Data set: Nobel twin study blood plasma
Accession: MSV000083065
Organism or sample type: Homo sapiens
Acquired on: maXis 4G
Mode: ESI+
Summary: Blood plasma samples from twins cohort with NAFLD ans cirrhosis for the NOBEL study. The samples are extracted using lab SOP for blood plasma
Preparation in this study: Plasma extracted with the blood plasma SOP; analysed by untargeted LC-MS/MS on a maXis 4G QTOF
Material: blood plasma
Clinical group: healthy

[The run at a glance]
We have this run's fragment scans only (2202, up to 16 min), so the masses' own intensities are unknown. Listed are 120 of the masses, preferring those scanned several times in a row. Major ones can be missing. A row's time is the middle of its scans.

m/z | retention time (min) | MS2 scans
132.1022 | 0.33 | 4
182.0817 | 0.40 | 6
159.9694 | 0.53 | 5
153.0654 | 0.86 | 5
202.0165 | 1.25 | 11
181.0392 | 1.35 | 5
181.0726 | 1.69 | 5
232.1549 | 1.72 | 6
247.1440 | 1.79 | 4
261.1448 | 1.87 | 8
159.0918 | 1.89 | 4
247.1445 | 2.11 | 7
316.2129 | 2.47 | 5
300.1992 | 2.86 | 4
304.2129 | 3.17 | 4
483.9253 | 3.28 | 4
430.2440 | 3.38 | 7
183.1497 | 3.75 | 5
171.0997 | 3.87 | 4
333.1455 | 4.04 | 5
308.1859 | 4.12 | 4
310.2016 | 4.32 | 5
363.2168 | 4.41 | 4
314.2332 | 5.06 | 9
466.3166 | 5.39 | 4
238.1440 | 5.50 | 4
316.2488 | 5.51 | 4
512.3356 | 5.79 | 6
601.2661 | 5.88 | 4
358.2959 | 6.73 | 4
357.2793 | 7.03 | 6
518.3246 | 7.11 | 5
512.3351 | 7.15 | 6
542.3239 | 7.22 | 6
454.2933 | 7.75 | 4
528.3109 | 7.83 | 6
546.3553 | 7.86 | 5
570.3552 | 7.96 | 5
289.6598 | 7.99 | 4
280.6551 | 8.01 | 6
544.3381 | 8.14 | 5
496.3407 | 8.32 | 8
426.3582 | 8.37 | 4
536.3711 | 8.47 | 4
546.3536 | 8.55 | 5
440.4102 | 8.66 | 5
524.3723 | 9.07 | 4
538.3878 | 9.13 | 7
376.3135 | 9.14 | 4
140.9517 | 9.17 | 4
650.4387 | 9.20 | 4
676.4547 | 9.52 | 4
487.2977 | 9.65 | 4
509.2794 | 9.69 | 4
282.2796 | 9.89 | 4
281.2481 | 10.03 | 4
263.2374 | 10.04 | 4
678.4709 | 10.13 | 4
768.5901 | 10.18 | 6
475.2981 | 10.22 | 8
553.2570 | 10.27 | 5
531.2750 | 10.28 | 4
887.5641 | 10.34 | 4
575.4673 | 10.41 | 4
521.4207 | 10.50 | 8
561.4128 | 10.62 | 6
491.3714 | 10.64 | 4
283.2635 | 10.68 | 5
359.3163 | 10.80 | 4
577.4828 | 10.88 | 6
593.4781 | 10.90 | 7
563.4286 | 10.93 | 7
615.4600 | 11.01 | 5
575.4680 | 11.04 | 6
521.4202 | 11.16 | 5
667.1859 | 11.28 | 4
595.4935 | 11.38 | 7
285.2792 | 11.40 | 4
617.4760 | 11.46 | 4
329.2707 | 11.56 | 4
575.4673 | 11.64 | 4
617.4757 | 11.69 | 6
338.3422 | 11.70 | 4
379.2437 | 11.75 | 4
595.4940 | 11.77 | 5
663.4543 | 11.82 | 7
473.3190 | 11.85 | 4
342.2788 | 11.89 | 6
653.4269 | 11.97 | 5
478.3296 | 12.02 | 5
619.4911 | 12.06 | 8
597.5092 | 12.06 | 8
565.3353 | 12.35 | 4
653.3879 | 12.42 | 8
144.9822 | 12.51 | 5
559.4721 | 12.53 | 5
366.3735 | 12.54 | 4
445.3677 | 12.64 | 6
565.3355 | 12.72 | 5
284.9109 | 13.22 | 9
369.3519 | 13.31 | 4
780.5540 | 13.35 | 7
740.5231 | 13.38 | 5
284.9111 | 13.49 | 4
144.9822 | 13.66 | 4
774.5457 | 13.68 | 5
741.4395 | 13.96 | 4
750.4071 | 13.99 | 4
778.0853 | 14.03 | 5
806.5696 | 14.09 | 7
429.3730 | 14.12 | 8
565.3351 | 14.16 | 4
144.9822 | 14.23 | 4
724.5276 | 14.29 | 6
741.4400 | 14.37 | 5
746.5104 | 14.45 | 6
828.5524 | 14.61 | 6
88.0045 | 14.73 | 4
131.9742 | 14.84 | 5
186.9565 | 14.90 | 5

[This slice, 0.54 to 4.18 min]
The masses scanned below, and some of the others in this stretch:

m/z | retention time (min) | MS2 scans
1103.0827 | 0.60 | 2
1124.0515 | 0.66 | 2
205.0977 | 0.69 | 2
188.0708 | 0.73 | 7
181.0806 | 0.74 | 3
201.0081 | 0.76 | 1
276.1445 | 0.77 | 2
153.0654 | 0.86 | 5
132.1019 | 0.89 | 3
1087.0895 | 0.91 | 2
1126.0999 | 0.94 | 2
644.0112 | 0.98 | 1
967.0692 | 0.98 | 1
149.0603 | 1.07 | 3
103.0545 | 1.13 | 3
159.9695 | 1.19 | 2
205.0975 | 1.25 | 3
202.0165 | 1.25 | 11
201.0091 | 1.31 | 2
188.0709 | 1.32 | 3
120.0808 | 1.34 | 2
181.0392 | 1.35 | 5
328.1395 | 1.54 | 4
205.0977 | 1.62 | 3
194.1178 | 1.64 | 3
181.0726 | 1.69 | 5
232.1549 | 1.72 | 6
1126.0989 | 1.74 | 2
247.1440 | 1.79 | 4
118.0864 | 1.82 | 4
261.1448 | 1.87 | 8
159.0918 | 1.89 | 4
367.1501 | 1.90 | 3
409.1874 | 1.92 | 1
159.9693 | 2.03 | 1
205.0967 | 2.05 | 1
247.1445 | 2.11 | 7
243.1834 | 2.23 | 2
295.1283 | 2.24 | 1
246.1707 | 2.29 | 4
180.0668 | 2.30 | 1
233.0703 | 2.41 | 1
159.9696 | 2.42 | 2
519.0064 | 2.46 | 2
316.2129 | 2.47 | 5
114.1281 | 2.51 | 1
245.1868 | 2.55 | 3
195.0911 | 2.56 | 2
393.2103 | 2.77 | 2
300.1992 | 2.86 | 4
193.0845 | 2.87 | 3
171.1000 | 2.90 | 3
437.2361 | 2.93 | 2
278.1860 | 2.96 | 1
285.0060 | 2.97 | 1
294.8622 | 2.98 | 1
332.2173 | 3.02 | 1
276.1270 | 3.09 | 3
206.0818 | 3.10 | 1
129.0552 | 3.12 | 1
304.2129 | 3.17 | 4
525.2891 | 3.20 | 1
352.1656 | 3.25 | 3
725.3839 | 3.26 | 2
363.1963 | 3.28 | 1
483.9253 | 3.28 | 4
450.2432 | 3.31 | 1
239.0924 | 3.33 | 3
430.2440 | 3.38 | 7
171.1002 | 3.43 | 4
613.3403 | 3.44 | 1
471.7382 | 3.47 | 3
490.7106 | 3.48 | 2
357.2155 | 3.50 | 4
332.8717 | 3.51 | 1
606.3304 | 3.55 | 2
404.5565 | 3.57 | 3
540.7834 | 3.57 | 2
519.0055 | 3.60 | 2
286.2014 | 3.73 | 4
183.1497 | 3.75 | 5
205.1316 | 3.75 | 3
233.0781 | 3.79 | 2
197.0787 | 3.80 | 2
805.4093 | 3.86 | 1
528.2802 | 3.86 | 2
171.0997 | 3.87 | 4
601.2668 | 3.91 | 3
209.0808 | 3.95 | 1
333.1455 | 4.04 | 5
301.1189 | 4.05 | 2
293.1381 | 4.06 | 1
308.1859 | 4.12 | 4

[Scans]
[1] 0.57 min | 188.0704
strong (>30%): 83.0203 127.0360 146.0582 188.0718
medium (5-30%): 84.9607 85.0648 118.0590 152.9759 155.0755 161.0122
Composition C11H10NO2+; not identified further. This scan alone may not settle the call. Some main peaks are unassigned, so the spectrum may be mixed.

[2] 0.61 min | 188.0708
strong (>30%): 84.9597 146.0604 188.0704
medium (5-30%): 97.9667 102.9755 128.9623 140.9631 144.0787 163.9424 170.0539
Composition C11H10NO2+; not identified further. Some main peaks are unassigned, so the spectrum may be mixed.

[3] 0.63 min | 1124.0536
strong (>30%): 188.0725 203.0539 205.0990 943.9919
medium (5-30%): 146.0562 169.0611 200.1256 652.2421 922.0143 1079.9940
Losses from the precursor: C6H12O6 to 943.9919. Small ions: 169.0611 C7H9N2O3+. No confident formula. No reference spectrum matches.

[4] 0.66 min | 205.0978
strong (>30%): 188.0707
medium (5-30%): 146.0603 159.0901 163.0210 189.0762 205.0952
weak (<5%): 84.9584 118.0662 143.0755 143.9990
Ion C11H13N2O2+, likely [M+H]+ of C11H12N2O2; structure open. This scan alone may not settle the call.
Fragment ions: 146.0603 = C9H8NO+ loss of C2H5NO; 188.0707 = C11H10NO2+ loss of NH3; 205.0952 = C11H13N2O2+ precursor
Possible structures for C11H12N2O2 [M+H]+ (probability): Tryptophan, NC(Cc1c[nH]c2ccccc12)C(=O)O: 0.24; something else: 0.76

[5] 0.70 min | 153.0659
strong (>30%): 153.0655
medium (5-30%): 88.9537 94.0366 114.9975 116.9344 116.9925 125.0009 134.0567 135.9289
Ion C7H9N2O2+, likely [M+H]+ of C7H8N2O2; structure open.

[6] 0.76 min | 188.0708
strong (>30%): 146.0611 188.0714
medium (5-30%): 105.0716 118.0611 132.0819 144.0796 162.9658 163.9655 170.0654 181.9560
Elutes with scan 4, and together they fit one molecule, C11H12N2O2, as [M+H]+ there and [M+H-NH3]+ here. The ion is then C11H10NO2+.

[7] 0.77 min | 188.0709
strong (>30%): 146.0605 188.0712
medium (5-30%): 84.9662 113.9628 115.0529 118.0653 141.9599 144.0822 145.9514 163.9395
Comes out with scan 4, and together they fit one molecule, C11H12N2O2, as [M+H]+ there and [M+H-NH3]+ here. The ion is then C11H10NO2+.

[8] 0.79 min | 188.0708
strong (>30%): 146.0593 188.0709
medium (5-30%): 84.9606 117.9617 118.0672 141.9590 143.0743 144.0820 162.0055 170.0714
Appears at about the same time as scan 4, and the two masses fit one molecule, C11H12N2O2, as [M+H]+ there and [M+H-NH3]+ here. So this ion is probably C11H10NO2+.

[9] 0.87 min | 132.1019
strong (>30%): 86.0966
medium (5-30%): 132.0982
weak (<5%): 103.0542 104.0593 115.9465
[M+H]+ of C6H13NO2; a weak lead is Leucine, CC(C)CC(N)C(=O)O or something close to it. Likely class: Carboxylic acids and derivatives.
Fragment ions: 86.0966 = C5H12N+ loss of CH2O2

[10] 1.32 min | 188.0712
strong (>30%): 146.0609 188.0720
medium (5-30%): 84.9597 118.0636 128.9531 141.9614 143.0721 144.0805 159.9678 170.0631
Composition C11H10NO2+; not identified further.
Fragment ions: 143.0721 = C10H9N+•; 144.0805 = C10H10N+ loss of CO2; 146.0609 = C9H8NO+ loss of C2H2O; 188.0720 = C11H10NO2+ precursor

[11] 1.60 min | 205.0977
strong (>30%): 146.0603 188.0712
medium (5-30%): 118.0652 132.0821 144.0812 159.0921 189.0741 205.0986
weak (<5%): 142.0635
[M+H]+ of Tryptophan (C11H12N2O2); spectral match. NC(Cc1c[nH]c2ccccc12)C(=O)O Could also be O=C(O)CNCc1c[nH]c2ccccc12. Belongs to Organoheterocyclic compounds / Indoles and derivatives.
Fragment ions: 118.0652 = C8H8N+ loss of C3H5NO2; 144.0812 = C10H10N+ loss of CH3NO2; 146.0603 = C9H8NO+ loss of C2H5NO; 159.0921 = C10H11N2+ loss of CH2O2; 188.0712 = C11H10NO2+ loss of NH3; 205.0986 = C11H13N2O2+ precursor

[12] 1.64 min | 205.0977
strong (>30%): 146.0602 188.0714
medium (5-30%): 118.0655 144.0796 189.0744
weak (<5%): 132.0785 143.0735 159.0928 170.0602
C11H12N2O2, seen as [M+H]+. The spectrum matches Tryptophan, NC(Cc1c[nH]c2ccccc12)C(=O)O (MSI level 2). Alternative with the same formula: O=C(O)CNCc1c[nH]c2ccccc12. Belongs to Organoheterocyclic compounds > Indoles and derivatives.
Fragment ions: 118.0655 = C8H8N+ loss of C3H5NO2; 146.0602 = C9H8NO+ loss of C2H5NO; 159.0928 = C10H11N2+ loss of CH2O2; 170.0602 = C11H8NO+ loss of H2O + NH3; 188.0714 = C11H10NO2+ loss of NH3

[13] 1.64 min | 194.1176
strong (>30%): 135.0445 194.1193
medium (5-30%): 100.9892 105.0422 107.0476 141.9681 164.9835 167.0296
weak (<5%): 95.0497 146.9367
Composition C11H16NO2+; not identified further.
Fragment ions: 95.0497 = C6H7O+ loss of C5H9NO; 135.0445 = C8H7O2+ loss of C3H9N; 194.1193 = C11H16NO2+ precursor

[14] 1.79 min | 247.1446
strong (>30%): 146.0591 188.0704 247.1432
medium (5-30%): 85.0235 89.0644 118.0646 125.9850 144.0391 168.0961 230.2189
Composition C14H19N2O2+; not identified further.
Fragment ions: 118.0646 = C8H8N+ loss of C6H11NO2; 188.0704 = C11H10NO2+ loss of C3H9N; 247.1432 = C14H19N2O2+ precursor

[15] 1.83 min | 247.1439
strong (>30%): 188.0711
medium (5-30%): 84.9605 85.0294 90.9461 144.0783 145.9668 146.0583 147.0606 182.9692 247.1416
Composition C14H19N2O2+; not identified further.
Fragment ions: 85.0294 = C4H5O2+ loss of C10H14N2; 188.0711 = C11H10NO2+ loss of C3H9N; 247.1416 = C14H19N2O2+ precursor

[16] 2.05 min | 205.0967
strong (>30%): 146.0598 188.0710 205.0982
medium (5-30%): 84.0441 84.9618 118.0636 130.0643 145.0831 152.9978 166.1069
Ion C11H13N2O2+, likely [M+H]+ of C11H12N2O2; structure open.
Fragment ions: 84.0441 = C4H6NO+ loss of C7H7NO; 130.0643 = C9H8N+ loss of C2H5NO2; 146.0598 = C9H8NO+ loss of C2H5NO; 188.0710 = C11H10NO2+ loss of NH3; 205.0982 = C11H13N2O2+ precursor
Possible structures for C11H12N2O2 [M+H]+ (probability): 2-(1H-indol-3-ylmethylamino)acetic acid, O=C(O)CNCc1c[nH]c2ccccc12: 0.15; Tryptophan, NC(Cc1c[nH]c2ccccc12)C(=O)O: 0.11; something else: 0.74

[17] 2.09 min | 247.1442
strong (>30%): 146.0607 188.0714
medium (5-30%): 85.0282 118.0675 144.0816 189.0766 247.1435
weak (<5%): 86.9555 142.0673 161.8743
Composition C14H19N2O2+; not identified further.
Fragment ions: 85.0282 = C4H5O2+ loss of C10H14N2; 144.0816 = C10H10N+ loss of C4H9NO2; 146.0607 = C9H8NO+ loss of C5H11NO; 188.0714 = C11H10NO2+ loss of C3H9N; 247.1435 = C14H19N2O2+ precursor

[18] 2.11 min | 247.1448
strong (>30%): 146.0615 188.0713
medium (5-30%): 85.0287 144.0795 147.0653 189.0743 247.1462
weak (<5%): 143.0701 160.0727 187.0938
Composition C14H19N2O2+; not identified further.
Fragment ions: 85.0287 = C4H5O2+ loss of C10H14N2; 188.0713 = C11H10NO2+ loss of C3H9N; 247.1462 = C14H19N2O2+ precursor

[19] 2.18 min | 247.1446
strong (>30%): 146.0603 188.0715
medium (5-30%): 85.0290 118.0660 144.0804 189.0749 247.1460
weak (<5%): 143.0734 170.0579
Composition C14H19N2O2+; not identified further. Likely class: Carboxylic acids and derivatives.
Fragment ions: 85.0290 = C4H5O2+ loss of C10H14N2; 118.0660 = C8H8N+ loss of C6H11NO2; 144.0804 = C10H10N+ loss of C4H9NO2; 146.0603 = C9H8NO+ loss of C5H11NO; 188.0715 = C11H10NO2+ loss of C3H9N; 247.1460 = C14H19N2O2+ precursor

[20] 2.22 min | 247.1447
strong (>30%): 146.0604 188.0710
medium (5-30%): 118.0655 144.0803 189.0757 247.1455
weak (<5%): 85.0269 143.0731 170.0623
Composition C14H19N2O2+; not identified further. Likely class: Carboxylic acids and derivatives.
Fragment ions: 118.0655 = C8H8N+ loss of C6H11NO2; 144.0803 = C10H10N+ loss of C4H9NO2; 146.0604 = C9H8NO+ loss of C5H11NO; 188.0710 = C11H10NO2+ loss of C3H9N; 247.1455 = C14H19N2O2+ precursor

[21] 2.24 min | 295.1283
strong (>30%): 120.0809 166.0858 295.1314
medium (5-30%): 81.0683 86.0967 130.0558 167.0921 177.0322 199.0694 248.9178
Losses from the precursor: C5H7NO3 to 166.0858. Small ions: 120.0809 C8H10N+, 86.0967 C5H12N+. No confident formula. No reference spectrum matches.

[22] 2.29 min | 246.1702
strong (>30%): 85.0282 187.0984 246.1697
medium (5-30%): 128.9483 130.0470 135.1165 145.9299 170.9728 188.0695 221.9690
Composition C12H24NO4+; not identified further.
Fragment ions: 85.0282 = C4H5O2+ loss of C8H19NO2; 135.1165 = C10H15+; 246.1697 = C12H24NO4+ precursor

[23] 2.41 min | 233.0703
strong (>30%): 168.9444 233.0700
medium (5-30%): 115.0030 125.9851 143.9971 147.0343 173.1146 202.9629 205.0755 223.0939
Losses from the precursor: CO to 205.0755. No confident formula. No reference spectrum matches.

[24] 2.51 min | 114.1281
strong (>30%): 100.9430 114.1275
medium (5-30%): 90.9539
Composition C7H16N+; not identified further.

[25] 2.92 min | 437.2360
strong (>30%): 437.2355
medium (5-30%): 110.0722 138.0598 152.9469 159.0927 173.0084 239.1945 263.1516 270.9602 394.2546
Ion formula probably C18H38NaO10+. This ion alone may not settle the call.

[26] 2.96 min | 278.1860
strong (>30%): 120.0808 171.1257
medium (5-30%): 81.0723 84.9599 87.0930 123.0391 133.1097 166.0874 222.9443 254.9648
Small ions: 120.0808 C8H10N+. Tentative formulas, best first: C15H24N3O2+ 0.08. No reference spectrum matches.

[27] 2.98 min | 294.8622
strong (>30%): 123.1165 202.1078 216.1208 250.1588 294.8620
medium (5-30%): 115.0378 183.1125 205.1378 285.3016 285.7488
No confident formula. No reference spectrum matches.

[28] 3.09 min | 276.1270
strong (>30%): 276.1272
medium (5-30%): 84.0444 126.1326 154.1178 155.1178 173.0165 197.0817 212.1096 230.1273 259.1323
Ion formula probably C12H22NO4S+. This scan alone may not settle the call.

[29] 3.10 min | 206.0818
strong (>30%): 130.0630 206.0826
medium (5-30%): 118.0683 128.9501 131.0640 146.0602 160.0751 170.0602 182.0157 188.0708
Composition C11H12NO3+; not identified further.

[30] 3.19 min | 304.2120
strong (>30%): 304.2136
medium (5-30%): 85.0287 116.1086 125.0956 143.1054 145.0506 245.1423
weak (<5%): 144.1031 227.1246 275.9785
Fragments are those of a acylcarnitine. Mass fits CAR 8:0;O, C15H29NO5, as [M+H]+. Only the carbons, unsaturation and extra oxygens of the chain are known.
Fragment ions: 85.0287 = C4H5O2+; 125.0956 = C8H13O+ loss of C7H17NO4; 144.1031 = C7H14NO2+ loss of C8H16O3; 145.0506 = C6H9O4+ loss of C9H21NO; 304.2136 = C15H30NO5+ precursor

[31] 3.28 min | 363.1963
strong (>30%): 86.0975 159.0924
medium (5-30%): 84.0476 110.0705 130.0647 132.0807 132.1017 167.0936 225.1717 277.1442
Small ions: 159.0924 C10H11N2+, 132.0807 C9H10N+, 130.0647 C9H8N+. No confident formula. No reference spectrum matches.

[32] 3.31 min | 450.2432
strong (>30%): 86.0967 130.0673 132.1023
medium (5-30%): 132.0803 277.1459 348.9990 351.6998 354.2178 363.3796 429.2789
Small ions: 132.1023 C6H14NO2+, 132.0803 C9H10N+, 86.0967 C5H12N+. No confident formula. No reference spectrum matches.

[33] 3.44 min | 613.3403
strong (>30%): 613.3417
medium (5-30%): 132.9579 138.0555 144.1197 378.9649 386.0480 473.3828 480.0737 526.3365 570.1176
Ion formula probably C26H54NaO14+. This ion alone may not settle the call.

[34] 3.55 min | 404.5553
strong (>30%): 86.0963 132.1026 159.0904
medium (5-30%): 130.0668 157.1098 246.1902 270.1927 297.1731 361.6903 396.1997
Small ions: 132.1026 C6H14NO2+, 86.0963 C5H12N+. No confident formula. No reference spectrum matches.

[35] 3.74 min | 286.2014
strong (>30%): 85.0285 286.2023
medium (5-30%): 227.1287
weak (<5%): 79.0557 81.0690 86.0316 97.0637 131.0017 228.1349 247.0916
Lipid: CAR 8:1 (C15H27NO4, [M+H]+).
Fragment ions: 81.0690 = C6H9+; 85.0285 = C4H5O2+; 227.1287 = C12H19O4+ loss of C3H9N; 286.2023 = C15H28NO4+ precursor

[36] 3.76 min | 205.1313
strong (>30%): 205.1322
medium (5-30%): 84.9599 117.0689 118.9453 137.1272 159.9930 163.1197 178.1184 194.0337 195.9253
Composition C10H18N2NaO+; not identified further. This scan alone may not settle the call.

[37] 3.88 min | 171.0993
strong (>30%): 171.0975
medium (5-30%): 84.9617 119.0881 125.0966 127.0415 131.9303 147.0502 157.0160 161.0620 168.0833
No confident formula. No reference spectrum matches.

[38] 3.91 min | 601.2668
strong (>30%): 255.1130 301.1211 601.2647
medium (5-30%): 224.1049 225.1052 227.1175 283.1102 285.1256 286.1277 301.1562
Ion C33H37N4O7+, likely [M+H]+ of C33H36N4O7; structure open. Likely class: Tetrapyrroles and derivatives.
Fragment ions: 224.1049 = C12H16O4+•; 227.1175 = C14H15N2O+; 255.1130 = C15H15N2O2+; 283.1102 = C19H13N3+•; 285.1256 = C19H15N3+•; 301.1211 = C19H15N3O+•; 301.1562 = C17H21N2O3+; 601.2647 = C33H37N4O7+ precursor

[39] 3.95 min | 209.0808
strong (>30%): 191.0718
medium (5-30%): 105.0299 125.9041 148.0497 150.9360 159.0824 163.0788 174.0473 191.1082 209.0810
Ion C11H13O4+, likely [M+H]+ of C11H12O4; structure open. Some main peaks are unassigned, so the spectrum may be mixed.

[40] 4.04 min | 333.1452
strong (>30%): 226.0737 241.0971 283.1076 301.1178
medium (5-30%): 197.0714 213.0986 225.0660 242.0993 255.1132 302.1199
Ion C17H21N2O5+, likely [M+H]+ of C17H20N2O5; structure open.
Fragment ions: 197.0714 = C12H9N2O+ loss of C5H12O4; 226.0737 = C13H10N2O2+•; 241.0971 = C14H13N2O2+ loss of C3H8O3; 255.1132 = C15H15N2O2+ loss of C2H6O3; 283.1076 = C16H15N2O3+; 301.1178 = C16H17N2O4+ loss of CH4O

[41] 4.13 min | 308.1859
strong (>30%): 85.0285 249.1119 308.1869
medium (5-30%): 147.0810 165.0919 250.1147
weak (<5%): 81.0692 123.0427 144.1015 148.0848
Composition C17H26NO4+; not identified further.
Fragment ions: 85.0285 = C4H5O2+; 144.1015 = C7H14NO2+ loss of C10H12O2; 147.0810 = C10H11O+ loss of C7H15NO3; 165.0919 = C10H13O2+ loss of C7H13NO2; 249.1119 = C14H17O4+ loss of C3H9N; 308.1869 = C17H26NO4+ precursor

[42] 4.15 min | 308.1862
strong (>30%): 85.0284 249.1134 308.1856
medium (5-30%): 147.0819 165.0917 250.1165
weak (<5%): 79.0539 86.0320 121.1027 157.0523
Composition C17H26NO4+; not identified further.
Fragment ions: 79.0539 = C6H7+; 85.0284 = C4H5O2+; 165.0917 = C10H13O2+ loss of C7H13NO2; 249.1134 = C14H17O4+ loss of C3H9N; 308.1856 = C17H26NO4+ precursor

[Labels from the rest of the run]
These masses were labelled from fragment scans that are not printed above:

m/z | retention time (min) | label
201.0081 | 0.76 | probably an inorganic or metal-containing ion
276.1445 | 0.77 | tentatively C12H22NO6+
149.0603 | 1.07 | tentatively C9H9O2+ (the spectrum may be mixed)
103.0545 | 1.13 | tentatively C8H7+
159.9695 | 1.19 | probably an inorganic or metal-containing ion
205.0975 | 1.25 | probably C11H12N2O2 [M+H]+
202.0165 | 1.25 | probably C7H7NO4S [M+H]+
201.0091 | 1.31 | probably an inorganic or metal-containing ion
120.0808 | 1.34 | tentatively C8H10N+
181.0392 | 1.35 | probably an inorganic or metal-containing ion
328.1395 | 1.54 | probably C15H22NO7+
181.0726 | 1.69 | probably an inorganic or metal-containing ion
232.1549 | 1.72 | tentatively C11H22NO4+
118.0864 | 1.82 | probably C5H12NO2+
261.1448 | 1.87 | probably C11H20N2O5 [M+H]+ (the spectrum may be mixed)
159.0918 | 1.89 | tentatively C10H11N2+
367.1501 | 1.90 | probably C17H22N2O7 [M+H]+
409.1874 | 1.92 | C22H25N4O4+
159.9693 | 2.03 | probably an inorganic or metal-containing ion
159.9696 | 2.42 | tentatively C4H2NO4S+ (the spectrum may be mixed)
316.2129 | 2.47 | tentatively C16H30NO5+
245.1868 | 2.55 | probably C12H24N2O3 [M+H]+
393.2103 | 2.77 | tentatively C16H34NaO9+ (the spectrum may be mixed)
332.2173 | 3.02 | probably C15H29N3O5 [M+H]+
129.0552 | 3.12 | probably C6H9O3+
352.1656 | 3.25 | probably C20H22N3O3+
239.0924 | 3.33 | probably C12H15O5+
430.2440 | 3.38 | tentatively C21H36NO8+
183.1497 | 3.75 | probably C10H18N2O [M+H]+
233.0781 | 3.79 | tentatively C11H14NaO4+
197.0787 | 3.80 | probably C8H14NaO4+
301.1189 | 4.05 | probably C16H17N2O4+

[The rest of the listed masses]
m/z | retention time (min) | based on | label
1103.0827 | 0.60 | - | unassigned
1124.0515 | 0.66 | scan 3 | unassigned
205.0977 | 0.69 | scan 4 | probably C11H12N2O2 [M+H]+
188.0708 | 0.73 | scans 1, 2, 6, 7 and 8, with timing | probably [M+H-NH3]+ of the molecule that gives 205.0977 (C11H12N2O2)
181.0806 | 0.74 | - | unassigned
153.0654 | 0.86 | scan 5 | probably C7H8N2O2 [M+H]+
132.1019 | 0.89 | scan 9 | tentatively Leucine or an isomer, C6H13NO2 [M+H]+
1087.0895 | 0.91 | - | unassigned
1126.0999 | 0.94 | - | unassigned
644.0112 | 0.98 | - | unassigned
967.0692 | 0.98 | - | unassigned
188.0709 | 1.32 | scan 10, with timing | probably [M+H-NH3]+ of the molecule that gives 205.0975 (C11H12N2O2)
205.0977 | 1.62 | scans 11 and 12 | putatively Tryptophan or an isomer, C11H12N2O2 [M+H]+
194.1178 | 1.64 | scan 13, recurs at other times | C11H16NO2+ (perhaps background, or a peak's tail)
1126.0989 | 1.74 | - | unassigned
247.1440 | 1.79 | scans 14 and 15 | C14H19N2O2+
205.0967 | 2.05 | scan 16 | probably C11H12N2O2 [M+H]+
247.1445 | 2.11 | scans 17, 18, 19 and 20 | C14H19N2O2+
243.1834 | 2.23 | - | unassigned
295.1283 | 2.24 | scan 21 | unassigned
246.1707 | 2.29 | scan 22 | C12H24NO4+
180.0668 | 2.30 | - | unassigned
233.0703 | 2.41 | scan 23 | unassigned
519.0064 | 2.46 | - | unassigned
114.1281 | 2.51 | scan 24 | probably C7H16N+
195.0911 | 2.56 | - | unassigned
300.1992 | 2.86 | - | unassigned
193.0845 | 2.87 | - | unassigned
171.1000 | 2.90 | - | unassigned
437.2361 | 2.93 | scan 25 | tentatively C18H38NaO10+
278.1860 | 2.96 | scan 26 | unassigned
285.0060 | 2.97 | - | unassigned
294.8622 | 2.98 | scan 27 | unassigned
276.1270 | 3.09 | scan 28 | tentatively C12H22NO4S+
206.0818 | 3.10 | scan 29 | probably C11H12NO3+
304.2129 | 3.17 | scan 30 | CAR 8:0;O, C15H29NO5 [M+H]+
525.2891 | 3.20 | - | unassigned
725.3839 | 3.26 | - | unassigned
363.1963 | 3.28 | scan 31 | unassigned
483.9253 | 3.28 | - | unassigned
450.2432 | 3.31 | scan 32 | unassigned
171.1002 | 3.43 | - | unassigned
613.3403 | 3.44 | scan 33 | tentatively C26H54NaO14+
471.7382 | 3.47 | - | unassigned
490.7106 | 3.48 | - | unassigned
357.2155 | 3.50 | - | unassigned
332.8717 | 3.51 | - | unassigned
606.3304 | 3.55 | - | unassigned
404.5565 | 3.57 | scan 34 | unassigned
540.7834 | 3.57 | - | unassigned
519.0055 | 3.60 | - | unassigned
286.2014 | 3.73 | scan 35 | CAR 8:1, C15H27NO4 [M+H]+
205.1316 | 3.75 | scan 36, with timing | probably [M+Na]+ of the molecule that gives 183.1497 (C10H18N2O)
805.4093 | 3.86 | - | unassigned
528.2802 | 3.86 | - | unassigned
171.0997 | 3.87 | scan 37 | unassigned
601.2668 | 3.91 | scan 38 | probably C33H36N4O7 [M+H]+
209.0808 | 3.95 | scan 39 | probably C11H12O4 [M+H]+ (the spectrum may be mixed)
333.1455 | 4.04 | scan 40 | probably C17H20N2O5 [M+H]+
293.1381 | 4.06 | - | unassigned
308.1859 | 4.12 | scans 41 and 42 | C17H26NO4+

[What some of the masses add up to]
- At 0.69 min, 2 masses probably come from one molecule, C11H12N2O2: 205.0977 [M+H]+ and 188.0708 [M+H-NH3]+.
- At 1.25 min, 2 masses probably come from one molecule, C11H12N2O2: 205.0975 [M+H]+ and 188.0709 [M+H-NH3]+.
- At 3.75 min, 2 masses probably come from one molecule, C10H18N2O: 183.1497 [M+H]+ and 205.1316 [M+Na]+.